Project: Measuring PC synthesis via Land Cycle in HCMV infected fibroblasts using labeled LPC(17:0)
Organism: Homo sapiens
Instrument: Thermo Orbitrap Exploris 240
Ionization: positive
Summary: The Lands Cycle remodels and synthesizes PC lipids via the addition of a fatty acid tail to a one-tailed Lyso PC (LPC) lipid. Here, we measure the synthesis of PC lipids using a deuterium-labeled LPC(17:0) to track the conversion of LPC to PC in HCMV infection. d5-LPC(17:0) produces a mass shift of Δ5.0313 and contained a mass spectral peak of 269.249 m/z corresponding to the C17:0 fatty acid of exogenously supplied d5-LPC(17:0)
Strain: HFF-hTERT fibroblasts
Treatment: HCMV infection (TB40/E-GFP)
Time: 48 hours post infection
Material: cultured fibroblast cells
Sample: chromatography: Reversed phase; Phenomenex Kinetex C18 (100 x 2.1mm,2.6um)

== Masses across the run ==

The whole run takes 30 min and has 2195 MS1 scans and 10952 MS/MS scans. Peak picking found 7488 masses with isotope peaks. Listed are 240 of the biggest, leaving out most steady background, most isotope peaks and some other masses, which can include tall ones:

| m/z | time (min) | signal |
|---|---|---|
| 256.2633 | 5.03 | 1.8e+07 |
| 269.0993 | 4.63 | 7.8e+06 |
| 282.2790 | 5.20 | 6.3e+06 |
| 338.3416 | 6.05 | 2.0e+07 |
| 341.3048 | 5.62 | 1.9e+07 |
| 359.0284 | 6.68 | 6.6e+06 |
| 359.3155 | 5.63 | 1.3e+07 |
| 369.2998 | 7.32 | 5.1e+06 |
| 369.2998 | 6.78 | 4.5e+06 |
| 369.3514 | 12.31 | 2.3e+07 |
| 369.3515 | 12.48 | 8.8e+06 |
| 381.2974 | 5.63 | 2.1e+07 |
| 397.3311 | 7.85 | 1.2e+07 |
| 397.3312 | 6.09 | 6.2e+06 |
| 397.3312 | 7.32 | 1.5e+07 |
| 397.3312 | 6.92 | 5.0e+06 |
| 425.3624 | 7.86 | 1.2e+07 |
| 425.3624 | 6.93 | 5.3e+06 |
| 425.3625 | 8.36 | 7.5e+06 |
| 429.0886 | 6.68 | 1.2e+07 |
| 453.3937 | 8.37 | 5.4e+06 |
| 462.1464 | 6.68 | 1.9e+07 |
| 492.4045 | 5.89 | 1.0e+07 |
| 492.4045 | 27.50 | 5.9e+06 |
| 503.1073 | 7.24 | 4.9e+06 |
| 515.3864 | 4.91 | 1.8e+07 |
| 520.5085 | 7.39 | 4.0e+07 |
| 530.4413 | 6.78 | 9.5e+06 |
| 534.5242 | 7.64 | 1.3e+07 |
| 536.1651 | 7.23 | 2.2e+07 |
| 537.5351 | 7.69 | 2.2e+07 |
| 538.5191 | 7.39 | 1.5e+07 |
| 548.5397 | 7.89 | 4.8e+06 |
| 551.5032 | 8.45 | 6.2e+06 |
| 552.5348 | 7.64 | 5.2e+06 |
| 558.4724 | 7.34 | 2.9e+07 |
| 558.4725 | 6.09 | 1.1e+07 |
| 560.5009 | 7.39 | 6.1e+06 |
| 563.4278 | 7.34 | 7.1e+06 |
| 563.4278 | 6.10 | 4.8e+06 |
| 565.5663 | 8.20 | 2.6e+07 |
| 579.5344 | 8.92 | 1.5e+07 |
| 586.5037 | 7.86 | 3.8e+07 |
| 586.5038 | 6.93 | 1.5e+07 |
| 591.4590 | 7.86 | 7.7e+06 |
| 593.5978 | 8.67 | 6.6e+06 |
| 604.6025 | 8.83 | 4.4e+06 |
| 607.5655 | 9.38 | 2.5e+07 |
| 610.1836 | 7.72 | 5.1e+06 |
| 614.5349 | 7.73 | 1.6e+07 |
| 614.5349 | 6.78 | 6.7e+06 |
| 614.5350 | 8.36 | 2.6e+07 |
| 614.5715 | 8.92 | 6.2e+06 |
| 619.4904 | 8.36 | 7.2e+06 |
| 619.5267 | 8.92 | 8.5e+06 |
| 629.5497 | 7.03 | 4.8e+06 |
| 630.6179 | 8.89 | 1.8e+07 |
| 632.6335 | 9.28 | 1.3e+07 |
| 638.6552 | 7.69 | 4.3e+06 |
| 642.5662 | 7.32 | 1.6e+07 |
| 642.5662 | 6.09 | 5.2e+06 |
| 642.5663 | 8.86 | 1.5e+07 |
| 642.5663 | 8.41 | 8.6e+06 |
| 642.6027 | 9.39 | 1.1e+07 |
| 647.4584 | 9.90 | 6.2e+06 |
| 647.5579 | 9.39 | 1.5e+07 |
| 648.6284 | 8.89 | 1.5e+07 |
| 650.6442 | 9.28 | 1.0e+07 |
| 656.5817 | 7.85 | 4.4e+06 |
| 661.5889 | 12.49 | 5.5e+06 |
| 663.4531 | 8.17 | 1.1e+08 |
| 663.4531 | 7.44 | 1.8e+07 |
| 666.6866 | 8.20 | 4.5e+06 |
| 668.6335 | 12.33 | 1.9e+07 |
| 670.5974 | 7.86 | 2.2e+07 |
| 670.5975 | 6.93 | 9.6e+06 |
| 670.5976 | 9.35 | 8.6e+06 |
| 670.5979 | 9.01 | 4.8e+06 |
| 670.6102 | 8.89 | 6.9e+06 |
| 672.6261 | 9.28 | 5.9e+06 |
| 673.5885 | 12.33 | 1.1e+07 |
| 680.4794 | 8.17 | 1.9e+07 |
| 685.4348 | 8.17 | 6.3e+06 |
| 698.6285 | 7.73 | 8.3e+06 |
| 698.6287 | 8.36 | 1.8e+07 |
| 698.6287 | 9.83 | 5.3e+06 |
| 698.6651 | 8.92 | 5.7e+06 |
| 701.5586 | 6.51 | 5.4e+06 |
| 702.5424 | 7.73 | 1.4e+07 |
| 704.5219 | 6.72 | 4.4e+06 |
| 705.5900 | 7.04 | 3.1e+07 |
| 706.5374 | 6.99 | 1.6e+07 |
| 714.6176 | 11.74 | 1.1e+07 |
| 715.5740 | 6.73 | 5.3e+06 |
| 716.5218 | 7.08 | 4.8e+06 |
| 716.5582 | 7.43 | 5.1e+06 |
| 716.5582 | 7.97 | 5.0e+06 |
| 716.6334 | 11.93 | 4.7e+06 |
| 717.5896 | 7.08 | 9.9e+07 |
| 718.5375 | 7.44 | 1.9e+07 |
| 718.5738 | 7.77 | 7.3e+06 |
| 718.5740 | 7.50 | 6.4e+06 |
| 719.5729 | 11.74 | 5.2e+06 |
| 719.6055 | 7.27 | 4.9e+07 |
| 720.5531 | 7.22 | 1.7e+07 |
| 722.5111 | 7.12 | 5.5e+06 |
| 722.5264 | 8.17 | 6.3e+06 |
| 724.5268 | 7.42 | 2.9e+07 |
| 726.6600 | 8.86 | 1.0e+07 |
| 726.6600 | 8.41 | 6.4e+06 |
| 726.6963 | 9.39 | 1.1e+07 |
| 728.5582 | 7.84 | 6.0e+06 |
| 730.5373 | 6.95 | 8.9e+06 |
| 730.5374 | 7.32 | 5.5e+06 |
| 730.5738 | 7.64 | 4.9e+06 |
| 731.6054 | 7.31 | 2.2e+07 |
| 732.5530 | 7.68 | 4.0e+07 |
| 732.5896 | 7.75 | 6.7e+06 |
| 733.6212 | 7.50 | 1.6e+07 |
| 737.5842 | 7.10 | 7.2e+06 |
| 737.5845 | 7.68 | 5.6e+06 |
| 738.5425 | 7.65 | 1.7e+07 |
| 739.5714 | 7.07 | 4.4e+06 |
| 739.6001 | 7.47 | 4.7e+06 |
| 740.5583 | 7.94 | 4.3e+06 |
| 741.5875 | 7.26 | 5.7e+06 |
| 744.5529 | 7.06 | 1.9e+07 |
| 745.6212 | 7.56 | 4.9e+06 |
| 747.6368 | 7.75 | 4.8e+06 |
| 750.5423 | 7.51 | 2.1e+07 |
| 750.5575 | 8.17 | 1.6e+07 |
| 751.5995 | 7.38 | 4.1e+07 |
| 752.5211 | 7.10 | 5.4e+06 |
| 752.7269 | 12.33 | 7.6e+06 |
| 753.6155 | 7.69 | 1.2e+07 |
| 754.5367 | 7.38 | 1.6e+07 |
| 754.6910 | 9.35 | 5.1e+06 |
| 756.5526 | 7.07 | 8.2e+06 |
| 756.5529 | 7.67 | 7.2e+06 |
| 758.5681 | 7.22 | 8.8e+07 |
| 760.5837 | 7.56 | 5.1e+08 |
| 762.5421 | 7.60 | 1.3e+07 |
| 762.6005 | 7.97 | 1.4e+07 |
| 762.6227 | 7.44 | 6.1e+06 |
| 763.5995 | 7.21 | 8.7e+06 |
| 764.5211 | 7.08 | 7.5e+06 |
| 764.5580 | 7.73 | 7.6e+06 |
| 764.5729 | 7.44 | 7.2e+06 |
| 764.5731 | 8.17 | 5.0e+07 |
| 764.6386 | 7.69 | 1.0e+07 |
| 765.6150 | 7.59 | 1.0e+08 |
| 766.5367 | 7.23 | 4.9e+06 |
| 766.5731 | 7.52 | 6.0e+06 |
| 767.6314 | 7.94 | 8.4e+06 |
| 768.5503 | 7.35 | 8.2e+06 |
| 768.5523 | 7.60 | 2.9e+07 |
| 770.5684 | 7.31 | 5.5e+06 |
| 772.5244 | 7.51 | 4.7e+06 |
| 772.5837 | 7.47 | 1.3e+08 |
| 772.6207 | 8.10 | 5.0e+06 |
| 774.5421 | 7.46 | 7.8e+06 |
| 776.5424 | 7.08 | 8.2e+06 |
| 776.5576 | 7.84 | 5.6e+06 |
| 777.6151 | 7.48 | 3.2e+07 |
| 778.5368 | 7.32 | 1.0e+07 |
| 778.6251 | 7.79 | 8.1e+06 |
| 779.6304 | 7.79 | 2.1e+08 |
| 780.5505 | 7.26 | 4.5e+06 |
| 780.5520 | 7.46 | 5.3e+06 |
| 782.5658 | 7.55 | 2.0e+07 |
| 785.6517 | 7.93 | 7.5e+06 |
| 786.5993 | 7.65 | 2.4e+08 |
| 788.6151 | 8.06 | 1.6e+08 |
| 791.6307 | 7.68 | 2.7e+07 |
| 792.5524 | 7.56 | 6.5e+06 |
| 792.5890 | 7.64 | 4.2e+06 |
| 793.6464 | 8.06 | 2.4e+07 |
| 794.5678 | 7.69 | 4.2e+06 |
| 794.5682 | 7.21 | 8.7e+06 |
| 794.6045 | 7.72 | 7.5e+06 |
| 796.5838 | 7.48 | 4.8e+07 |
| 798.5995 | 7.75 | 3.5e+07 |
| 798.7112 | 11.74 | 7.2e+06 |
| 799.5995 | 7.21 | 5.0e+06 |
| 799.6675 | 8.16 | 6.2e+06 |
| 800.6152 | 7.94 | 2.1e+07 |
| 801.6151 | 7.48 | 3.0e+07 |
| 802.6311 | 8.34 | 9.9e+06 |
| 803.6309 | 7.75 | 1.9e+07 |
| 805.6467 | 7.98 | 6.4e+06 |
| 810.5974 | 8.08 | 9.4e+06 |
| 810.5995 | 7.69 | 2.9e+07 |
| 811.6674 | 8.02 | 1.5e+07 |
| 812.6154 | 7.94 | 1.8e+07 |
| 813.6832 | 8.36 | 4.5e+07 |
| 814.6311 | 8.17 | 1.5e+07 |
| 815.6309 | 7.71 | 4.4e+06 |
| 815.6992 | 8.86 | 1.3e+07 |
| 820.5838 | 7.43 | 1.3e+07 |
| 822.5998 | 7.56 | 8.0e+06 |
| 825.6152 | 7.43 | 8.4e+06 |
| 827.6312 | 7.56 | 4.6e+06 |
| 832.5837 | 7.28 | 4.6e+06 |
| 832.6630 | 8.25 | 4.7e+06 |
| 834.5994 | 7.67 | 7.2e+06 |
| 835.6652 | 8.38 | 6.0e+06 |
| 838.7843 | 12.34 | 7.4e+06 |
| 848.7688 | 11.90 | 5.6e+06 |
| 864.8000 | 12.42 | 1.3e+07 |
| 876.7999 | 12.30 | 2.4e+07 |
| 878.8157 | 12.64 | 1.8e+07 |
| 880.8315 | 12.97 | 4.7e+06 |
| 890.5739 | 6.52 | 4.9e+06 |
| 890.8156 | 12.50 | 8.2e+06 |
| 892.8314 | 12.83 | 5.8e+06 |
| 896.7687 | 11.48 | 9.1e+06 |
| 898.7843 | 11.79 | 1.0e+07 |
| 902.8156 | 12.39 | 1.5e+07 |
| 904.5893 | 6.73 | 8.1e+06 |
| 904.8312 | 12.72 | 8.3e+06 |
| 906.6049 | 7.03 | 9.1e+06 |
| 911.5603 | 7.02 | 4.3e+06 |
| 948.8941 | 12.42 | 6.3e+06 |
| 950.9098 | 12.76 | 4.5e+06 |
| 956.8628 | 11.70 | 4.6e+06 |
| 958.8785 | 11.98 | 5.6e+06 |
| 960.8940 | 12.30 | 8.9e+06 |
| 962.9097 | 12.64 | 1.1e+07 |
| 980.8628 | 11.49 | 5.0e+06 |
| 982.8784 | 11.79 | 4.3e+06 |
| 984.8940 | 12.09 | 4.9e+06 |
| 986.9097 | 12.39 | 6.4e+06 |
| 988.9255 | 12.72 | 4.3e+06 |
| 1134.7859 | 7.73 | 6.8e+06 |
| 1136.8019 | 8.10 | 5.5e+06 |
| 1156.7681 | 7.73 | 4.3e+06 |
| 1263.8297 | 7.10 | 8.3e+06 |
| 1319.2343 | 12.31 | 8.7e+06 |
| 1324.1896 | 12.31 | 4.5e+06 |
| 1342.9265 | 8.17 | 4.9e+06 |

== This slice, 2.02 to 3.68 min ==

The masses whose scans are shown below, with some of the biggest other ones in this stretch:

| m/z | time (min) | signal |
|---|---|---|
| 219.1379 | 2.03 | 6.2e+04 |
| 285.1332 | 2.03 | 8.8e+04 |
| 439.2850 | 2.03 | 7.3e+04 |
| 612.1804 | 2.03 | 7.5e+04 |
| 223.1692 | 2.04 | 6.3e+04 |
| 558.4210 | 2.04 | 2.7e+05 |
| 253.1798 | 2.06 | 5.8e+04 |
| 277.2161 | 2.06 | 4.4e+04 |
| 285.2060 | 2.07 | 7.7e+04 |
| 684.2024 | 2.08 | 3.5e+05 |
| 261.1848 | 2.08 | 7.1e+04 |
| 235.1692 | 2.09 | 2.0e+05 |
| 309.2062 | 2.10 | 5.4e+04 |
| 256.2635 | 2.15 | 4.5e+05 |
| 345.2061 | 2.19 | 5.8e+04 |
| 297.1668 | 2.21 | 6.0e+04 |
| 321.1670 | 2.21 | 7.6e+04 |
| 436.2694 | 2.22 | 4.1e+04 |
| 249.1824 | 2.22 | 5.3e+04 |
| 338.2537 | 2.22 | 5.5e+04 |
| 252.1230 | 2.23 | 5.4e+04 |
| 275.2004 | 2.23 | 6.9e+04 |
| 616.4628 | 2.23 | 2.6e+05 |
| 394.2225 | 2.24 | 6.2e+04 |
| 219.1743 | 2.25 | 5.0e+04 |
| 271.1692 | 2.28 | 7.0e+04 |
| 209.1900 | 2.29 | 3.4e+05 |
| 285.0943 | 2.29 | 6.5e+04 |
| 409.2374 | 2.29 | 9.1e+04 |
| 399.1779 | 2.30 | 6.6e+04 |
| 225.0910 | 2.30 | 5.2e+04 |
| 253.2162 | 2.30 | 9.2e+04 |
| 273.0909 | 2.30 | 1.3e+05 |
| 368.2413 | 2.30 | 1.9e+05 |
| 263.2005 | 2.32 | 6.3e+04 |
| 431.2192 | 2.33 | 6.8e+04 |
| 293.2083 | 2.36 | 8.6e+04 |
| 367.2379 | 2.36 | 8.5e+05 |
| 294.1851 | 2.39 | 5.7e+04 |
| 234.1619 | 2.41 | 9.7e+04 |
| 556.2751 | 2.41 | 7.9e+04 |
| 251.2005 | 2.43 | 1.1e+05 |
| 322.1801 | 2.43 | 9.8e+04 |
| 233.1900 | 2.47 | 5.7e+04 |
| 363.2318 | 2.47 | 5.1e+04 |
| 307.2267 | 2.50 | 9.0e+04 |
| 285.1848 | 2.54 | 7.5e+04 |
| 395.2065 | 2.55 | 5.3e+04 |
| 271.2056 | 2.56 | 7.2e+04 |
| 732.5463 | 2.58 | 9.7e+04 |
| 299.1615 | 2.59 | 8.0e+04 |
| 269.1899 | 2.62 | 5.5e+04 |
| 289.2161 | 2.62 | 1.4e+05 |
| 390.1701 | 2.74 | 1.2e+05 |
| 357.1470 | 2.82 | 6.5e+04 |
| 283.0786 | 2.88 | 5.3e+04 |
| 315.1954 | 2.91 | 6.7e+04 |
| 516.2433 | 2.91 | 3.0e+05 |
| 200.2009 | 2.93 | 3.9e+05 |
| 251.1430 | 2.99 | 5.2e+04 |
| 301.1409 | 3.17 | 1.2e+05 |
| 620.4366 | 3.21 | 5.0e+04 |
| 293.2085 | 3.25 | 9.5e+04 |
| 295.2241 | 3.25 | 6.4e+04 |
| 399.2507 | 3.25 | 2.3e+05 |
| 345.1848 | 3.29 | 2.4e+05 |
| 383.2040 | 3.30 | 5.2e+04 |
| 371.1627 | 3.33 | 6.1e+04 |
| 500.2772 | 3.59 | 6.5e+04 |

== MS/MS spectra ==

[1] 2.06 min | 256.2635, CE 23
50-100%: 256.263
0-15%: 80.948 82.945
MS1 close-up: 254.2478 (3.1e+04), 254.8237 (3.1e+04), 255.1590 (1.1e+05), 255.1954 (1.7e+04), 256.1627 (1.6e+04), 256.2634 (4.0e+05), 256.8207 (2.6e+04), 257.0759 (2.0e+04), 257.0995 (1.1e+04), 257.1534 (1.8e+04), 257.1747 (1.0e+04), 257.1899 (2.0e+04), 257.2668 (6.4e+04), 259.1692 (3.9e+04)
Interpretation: Best ion formula, uncertain: C16H34NO+. This scan alone may not settle the call.

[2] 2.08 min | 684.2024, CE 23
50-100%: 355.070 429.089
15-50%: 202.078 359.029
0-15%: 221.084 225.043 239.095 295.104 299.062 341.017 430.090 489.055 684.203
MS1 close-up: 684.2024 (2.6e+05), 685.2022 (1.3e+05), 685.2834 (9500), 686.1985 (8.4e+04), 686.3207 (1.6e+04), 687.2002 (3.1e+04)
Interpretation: Likely siloxane background ion.

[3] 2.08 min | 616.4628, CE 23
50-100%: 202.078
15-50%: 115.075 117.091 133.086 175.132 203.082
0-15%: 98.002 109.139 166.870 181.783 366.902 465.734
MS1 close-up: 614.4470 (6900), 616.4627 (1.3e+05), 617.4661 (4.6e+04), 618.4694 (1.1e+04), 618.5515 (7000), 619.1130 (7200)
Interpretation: Composition C30H66NO11+; not identified further. This scan alone may not settle the call.

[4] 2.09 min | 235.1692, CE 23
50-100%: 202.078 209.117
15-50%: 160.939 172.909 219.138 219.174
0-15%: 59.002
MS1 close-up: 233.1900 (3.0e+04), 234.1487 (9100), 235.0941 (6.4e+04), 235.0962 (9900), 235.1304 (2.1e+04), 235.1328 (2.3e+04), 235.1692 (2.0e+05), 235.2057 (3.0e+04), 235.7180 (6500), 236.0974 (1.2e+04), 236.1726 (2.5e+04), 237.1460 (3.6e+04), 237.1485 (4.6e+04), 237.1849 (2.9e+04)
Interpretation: Best ion formula, uncertain: C15H23O2+. Some main peaks are unassigned, so the spectrum may be mixed.

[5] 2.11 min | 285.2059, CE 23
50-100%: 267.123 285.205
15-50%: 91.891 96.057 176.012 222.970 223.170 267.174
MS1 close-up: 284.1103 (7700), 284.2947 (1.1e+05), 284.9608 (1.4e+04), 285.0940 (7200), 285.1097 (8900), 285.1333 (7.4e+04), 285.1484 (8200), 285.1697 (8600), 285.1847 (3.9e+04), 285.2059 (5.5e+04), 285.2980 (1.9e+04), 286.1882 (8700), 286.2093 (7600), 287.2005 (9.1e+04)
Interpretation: Best ion formula, uncertain: C16H29O4+. This ion alone may not settle the call. The spectrum may be mixed.

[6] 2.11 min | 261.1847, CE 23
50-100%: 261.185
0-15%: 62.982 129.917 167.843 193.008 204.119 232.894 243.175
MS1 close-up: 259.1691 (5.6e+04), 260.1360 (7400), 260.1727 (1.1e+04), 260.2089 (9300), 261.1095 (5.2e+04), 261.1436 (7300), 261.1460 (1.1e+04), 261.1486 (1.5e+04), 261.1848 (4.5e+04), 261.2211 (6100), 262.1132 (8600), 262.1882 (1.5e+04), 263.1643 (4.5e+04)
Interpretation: Best ion formula, uncertain: C17H25O2+. The spectrum may be mixed.

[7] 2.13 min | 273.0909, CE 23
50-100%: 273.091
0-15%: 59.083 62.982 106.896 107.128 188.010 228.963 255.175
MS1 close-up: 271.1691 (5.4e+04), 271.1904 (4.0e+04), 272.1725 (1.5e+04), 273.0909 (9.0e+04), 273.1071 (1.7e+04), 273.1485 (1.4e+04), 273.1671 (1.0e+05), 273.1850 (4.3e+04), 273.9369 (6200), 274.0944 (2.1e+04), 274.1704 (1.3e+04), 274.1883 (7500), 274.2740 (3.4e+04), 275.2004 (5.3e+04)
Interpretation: Best ion formula, uncertain: C19H13O2+. This scan alone may not settle the call. The spectrum may be mixed.

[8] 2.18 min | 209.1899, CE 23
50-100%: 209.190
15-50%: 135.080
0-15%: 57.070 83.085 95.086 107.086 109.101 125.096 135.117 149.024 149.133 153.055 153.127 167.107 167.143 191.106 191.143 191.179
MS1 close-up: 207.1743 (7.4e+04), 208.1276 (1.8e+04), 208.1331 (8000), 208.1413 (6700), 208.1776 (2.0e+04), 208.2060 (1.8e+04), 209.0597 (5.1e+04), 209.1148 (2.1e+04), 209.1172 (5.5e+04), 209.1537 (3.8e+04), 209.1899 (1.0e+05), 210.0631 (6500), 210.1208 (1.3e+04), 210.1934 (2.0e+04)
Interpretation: Ion C14H25O+, likely [M+H]+ of C14H24O; structure open. The spectrum may be mixed.

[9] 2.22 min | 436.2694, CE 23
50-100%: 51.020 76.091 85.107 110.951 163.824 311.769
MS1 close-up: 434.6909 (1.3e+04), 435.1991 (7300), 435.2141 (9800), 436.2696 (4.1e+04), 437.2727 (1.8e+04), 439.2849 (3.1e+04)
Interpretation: Best ion formula, uncertain: C24H38NO6+. This ion alone may not settle the call. Some main peaks are unassigned, so the spectrum may be mixed.

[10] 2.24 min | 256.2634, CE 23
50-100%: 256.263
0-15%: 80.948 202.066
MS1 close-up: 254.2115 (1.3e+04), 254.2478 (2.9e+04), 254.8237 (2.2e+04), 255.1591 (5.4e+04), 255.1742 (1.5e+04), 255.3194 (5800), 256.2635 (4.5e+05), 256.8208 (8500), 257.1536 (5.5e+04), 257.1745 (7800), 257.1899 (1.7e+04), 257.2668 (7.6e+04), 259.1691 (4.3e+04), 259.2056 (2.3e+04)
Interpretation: Best ion formula, uncertain: C16H34NO+. This scan alone may not settle the call.

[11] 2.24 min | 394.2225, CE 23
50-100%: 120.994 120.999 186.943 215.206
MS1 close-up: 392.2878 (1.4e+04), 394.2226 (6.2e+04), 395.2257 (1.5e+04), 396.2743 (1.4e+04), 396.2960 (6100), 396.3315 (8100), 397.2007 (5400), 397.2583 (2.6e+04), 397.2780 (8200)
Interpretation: Best ion formula, uncertain: C21H32NO6+. This ion alone may not settle the call. Some main peaks are unassigned, so the spectrum may be mixed.

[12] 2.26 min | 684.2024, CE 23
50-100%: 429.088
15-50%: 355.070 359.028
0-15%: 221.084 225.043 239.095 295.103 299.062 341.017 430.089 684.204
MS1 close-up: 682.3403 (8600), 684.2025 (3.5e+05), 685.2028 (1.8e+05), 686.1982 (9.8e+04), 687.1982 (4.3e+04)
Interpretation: Likely siloxane background ion.

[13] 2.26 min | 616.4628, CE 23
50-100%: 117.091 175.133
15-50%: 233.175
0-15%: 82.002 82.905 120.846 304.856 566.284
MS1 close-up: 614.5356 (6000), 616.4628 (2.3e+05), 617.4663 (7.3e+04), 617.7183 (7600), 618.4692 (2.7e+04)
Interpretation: Likely PPG (10), CC(O)COC(C)COC(C)COC(C)COC(C)COC(C)COC(C)COC(C)COC(C)COC(C)CO or a close isomer (C30H62O11, [M+NH4]+). Likely class: Organooxygen compounds.
Peaks: 117.091 C6H13O2+ | 175.133 C9H19O3+ | 233.175 C12H25O4+
Possible structures for C30H62O11 [M+NH4]+ (probability): PPG (10), CC(O)COC(C)COC(C)COC(C)COC(C)COC(C)COC(C)COC(C)COC(C)COC(C)CO: 0.45 | CC(O)COC(C)COC(C)COC(C)COC(C)COCC(C)OCC(C)OCC(C)OCC(C)OCC(C)O: 0.10 | not listed: 0.45

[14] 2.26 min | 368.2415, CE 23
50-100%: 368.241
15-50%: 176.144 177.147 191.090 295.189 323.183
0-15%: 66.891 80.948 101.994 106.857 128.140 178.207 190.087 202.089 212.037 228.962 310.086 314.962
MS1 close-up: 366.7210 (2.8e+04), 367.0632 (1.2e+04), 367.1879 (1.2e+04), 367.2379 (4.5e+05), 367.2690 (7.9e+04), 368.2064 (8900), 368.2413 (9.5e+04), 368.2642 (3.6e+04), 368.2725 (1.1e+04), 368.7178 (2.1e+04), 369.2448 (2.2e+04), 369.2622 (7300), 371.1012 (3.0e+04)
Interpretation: Composition C23H31N2O2+; not identified further. What was isolated is the M+1 isotope of that ion.

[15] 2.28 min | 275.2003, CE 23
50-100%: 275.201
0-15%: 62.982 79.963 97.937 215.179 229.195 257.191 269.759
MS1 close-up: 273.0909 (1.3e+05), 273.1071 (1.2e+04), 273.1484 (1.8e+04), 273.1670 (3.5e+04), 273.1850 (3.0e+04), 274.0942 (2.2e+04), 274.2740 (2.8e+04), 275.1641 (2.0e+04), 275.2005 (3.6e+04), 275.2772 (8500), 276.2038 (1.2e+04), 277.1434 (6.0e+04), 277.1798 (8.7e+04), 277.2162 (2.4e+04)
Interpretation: Composition C18H27O2+; not identified further.
Peaks: 215.179 C16H23+ (loss of C2H4O2) | 229.195 C17H25+ (loss of CH2O2) | 257.191 C18H25O+ (loss of H2O) | 275.201 C18H27O2+ (precursor)

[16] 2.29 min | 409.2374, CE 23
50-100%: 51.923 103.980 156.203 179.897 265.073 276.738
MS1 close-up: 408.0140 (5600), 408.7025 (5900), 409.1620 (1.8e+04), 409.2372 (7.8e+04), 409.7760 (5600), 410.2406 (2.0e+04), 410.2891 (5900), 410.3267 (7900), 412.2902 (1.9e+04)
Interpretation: Best ion formula, uncertain: C26H33O4+. This scan alone may not settle the call. Some main peaks are unassigned, so the spectrum may be mixed.

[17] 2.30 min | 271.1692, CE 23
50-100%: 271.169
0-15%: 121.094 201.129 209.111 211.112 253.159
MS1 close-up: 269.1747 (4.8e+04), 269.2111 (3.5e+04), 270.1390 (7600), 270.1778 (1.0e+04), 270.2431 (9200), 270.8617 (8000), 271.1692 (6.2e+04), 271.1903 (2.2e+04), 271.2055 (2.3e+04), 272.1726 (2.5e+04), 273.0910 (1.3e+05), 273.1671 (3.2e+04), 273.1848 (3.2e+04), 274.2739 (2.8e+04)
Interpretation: [M+H]+ of C18H22O2; a weak lead is Trenbolone, CC12C=CC3=C4CCC(=O)C=C4CCC3C1CCC2O or something close to it.
Peaks: 211.112 C15H15O+ (loss of C3H8O) | 253.159 C18H21O+ (loss of H2O) | 271.169 C18H23O2+ (precursor)
Possible structures for C18H22O2 [M+H]+ (probability): Trenbolone, CC12C=CC3=C4CCC(=O)C=C4CCC3C1CCC2O: 0.43 | Dienedione, CC12CCC3=C4CCC(=O)C=C4CCC3C1CCC2=O: 0.08 | CC12CCC3C4=C(CCC3C1CCC2=O)CC(=O)C=C4: 0.04 | not listed: 0.45

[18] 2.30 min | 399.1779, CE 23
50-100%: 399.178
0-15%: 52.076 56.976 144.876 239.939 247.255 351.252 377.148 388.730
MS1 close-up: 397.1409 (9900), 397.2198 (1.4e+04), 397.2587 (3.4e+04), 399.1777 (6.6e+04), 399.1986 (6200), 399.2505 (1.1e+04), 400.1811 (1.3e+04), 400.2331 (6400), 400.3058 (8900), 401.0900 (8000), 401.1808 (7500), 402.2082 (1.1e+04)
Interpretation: Best ion formula, uncertain: C21H28NaO6+. This scan alone may not settle the call.

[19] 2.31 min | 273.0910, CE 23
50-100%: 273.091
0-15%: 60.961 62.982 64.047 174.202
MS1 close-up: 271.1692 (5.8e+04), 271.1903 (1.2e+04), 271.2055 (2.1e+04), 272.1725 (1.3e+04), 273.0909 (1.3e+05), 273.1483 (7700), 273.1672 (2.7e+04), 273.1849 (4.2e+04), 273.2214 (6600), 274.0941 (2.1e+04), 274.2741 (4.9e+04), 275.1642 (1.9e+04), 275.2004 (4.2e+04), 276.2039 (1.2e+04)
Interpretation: Best ion formula, uncertain: C19H13O2+. This scan alone may not settle the call.

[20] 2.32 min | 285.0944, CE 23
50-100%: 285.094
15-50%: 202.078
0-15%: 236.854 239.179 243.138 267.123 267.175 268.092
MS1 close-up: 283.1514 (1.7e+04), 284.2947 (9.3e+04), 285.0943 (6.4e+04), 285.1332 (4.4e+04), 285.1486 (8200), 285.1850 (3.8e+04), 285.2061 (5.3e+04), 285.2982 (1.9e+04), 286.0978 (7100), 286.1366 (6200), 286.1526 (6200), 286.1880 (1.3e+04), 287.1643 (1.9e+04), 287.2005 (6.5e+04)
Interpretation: Ranked ion formulas (unconfirmed): C17H17O2S+ 0.38. The spectrum may be mixed.

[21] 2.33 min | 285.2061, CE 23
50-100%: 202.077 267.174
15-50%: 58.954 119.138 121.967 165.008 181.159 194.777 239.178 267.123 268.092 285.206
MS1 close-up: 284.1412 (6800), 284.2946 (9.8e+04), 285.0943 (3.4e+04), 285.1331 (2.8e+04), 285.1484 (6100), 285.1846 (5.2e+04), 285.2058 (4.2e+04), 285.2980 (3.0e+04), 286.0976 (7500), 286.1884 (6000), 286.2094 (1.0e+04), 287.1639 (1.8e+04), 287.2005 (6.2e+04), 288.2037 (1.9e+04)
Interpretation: Best ion formula, uncertain: C16H29O4+. This ion alone may not settle the call. The spectrum may be mixed.

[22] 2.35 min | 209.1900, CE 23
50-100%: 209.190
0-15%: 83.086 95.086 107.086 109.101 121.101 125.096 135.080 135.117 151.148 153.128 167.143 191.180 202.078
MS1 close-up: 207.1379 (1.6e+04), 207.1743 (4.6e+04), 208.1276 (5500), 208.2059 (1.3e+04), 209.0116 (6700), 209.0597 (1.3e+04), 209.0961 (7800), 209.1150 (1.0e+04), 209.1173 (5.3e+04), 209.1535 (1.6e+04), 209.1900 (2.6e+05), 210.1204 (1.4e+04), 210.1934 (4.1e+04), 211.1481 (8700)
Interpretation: Composition C14H25O+; not identified further.
Peaks: 83.086 C6H11+ (loss of C8H14O) | 95.086 C7H11+ (loss of C7H14O) | 107.086 C8H11+ (loss of C6H14O) | 109.101 C8H13+ (loss of C6H12O) | 121.101 C9H13+ (loss of C5H12O) | 125.096 C8H13O+ (loss of C6H12) | 135.117 C10H15+ (loss of C4H10O) | 151.148 C11H19+ (loss of C3H6O) | 153.128 C10H17O+ (loss of C4H8) | 167.143 C11H19O+ (loss of C3H6) | 191.180 C14H23+ (loss of H2O) | 209.190 C14H25O+ (precursor)

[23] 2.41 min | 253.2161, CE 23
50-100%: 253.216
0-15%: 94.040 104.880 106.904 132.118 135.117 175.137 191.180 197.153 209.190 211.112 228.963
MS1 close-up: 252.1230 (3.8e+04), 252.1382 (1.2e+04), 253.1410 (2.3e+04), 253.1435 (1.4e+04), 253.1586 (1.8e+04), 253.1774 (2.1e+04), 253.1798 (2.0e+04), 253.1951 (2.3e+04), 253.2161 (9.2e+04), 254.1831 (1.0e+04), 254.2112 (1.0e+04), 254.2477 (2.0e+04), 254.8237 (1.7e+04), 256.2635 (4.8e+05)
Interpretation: Ion C16H29O2+, likely [M+H]+ of C16H28O2; structure open. The spectrum may be mixed.

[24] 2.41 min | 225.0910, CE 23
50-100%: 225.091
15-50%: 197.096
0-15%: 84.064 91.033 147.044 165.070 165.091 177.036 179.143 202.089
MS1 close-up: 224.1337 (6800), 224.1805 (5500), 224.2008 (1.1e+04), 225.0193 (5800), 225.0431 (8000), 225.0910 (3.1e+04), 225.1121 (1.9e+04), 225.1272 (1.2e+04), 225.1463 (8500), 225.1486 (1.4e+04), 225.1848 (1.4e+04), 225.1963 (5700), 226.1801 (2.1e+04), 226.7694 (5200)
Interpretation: Best ion formula, uncertain: C15H13O2+. The spectrum may be mixed.
Peaks: 147.044 C9H7O2+ (loss of C6H6) | 165.070 C13H9+ (loss of C2H4O2) | 197.096 C14H13O+ (loss of CO) | 225.091 C15H13O2+ (precursor)
Possible structures (probability): 2-phenyl-2,3-dihydro-1-benzofuran-5-carbaldehyde, O=Cc1ccc2c(c1)CC(c1ccccc1)O2 as [M+H]+: 0.20 | Fenoprofen, CC(C(=O)O)c1cccc(Oc2ccccc2)c1 as [M+H-H2O]+: 0.16 | 6-methyl-5-phenyl-3H-1-benzofuran-2-one, Cc1cc2c(cc1-c1ccccc1)CC(=O)O2 as [M+H]+: 0.06 | not listed: 0.58

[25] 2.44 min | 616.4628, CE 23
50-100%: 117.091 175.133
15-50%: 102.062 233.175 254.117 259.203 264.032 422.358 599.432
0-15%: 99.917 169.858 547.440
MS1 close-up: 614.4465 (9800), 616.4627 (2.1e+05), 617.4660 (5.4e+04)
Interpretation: [M+NH4]+ of C30H62O11; a weak lead is PPG (10), CC(O)COC(C)COC(C)COC(C)COC(C)COC(C)COC(C)COC(C)COC(C)COC(C)CO or something close to it.
Peaks: 117.091 C6H13O2+ | 175.133 C9H19O3+ | 233.175 C12H25O4+
Possible structures for C30H62O11 [M+NH4]+ (probability): PPG (10), CC(O)COC(C)COC(C)COC(C)COC(C)COC(C)COC(C)COC(C)COC(C)COC(C)CO: 0.38 | not listed: 0.62

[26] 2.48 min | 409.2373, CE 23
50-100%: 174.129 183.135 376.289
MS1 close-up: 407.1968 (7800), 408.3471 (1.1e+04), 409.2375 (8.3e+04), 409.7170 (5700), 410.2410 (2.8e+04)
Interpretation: Best ion formula, uncertain: C26H33O4+. This scan alone may not settle the call. Some main peaks are unassigned, so the spectrum may be mixed.

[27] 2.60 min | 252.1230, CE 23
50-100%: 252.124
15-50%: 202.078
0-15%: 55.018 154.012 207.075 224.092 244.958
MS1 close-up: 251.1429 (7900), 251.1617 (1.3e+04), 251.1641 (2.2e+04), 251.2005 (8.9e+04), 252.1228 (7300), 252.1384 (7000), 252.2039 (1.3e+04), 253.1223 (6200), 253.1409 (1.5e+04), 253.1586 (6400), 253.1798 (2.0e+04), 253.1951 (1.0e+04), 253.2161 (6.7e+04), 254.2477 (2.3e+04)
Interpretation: Best ion formula, uncertain: C13H18NO4+. This scan alone may not settle the call. The spectrum may be mixed.

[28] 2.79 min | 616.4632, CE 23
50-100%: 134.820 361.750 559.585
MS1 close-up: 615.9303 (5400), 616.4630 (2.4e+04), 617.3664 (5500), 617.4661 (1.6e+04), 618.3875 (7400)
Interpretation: Composition C30H66NO11+; not identified further. This scan alone may not settle the call. Some main peaks are unassigned, so the spectrum may be mixed.

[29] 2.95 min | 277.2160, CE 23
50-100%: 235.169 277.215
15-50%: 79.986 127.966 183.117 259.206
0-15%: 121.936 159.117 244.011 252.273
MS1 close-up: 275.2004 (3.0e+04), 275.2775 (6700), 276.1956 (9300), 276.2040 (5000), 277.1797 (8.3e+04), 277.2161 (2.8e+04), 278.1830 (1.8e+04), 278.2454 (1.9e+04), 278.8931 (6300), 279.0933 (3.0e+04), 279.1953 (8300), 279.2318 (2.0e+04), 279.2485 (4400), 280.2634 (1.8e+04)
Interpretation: Ion C18H29O2+, likely [M+H]+ of C18H28O2; structure open. The spectrum may be mixed.

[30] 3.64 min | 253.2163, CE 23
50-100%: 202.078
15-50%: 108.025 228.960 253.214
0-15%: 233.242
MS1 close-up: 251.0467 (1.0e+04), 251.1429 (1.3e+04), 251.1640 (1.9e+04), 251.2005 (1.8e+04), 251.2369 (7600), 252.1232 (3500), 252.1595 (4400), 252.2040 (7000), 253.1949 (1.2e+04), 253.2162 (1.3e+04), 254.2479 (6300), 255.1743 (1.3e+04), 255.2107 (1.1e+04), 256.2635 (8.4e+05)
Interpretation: Best ion formula, uncertain: C16H29O2+. This ion alone may not settle the call.

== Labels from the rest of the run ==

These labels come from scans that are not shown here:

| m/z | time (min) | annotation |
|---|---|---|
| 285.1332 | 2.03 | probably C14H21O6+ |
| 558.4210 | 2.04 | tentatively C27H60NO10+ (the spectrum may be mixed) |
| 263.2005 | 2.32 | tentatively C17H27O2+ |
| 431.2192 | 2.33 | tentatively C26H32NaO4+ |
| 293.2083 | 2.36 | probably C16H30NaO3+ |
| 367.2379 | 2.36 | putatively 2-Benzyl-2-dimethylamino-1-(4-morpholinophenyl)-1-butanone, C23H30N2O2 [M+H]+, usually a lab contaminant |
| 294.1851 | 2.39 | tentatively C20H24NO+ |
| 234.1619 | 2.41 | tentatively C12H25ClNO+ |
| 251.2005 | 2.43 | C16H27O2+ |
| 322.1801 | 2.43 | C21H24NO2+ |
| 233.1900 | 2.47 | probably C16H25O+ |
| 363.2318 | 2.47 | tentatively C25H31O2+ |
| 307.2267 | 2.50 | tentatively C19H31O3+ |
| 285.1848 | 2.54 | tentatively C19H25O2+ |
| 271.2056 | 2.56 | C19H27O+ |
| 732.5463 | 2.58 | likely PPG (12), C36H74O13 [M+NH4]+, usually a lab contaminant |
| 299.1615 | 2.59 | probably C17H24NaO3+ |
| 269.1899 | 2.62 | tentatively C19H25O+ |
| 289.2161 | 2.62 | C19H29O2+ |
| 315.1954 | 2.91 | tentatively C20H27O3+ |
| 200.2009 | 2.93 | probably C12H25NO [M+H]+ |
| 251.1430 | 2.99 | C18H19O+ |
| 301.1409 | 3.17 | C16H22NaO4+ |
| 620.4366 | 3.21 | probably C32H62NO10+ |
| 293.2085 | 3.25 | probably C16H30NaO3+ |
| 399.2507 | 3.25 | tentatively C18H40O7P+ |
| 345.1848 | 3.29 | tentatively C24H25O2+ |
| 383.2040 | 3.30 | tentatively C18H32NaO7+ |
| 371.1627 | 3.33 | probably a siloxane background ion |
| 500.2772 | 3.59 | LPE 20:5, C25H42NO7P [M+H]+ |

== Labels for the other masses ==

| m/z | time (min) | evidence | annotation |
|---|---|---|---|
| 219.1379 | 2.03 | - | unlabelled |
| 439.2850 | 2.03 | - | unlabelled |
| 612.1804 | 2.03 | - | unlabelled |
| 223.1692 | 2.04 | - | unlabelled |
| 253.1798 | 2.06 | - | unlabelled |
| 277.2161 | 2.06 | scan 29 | probably C18H28O2 [M+H]+ (the spectrum may be mixed) |
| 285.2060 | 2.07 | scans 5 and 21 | tentatively C16H29O4+ (the spectrum may be mixed) |
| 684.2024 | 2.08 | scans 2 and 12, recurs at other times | probably a siloxane background ion (perhaps background, or a peak's tail) |
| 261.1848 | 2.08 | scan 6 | tentatively C17H25O2+ (the spectrum may be mixed) |
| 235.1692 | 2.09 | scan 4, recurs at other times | tentatively C15H23O2+ (the spectrum may be mixed) (perhaps background, or a peak's tail) |
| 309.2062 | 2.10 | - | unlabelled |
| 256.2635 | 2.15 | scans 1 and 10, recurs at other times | tentatively C16H34NO+ (perhaps background, or a peak's tail) |
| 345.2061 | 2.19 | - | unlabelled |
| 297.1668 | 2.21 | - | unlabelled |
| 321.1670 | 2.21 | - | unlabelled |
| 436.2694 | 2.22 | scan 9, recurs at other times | tentatively C24H38NO6+ (the spectrum may be mixed) (perhaps background, or a peak's tail) |
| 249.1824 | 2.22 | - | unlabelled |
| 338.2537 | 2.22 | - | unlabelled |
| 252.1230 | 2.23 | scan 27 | tentatively C13H18NO4+ (the spectrum may be mixed) |
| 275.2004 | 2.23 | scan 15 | C18H27O2+ |
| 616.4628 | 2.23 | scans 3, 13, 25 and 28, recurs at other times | likely PPG (10) or an isomer, C30H62O11 [M+NH4]+, usually a lab contaminant (perhaps background, or a peak's tail) |
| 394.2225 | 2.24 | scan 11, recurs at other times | tentatively C21H32NO6+ (the spectrum may be mixed) (perhaps background, or a peak's tail) |
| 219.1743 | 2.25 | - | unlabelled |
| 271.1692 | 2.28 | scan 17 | tentatively Trenbolone or an isomer, C18H22O2 [M+H]+ |
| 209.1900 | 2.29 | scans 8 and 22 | probably C14H24O [M+H]+ (the spectrum may be mixed) |
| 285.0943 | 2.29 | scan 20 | unlabelled |
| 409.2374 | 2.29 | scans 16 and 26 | tentatively C26H33O4+ (the spectrum may be mixed) |
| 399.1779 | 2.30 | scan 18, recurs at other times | tentatively C21H28NaO6+ (perhaps background, or a peak's tail) |
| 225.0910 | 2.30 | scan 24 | tentatively C15H13O2+ (the spectrum may be mixed) |
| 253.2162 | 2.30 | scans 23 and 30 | probably C16H28O2 [M+H]+ (the spectrum may be mixed) |
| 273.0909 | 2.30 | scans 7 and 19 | tentatively C19H13O2+ (the spectrum may be mixed) |
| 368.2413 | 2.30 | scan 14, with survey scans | probably an isotope peak of 367.2379 |
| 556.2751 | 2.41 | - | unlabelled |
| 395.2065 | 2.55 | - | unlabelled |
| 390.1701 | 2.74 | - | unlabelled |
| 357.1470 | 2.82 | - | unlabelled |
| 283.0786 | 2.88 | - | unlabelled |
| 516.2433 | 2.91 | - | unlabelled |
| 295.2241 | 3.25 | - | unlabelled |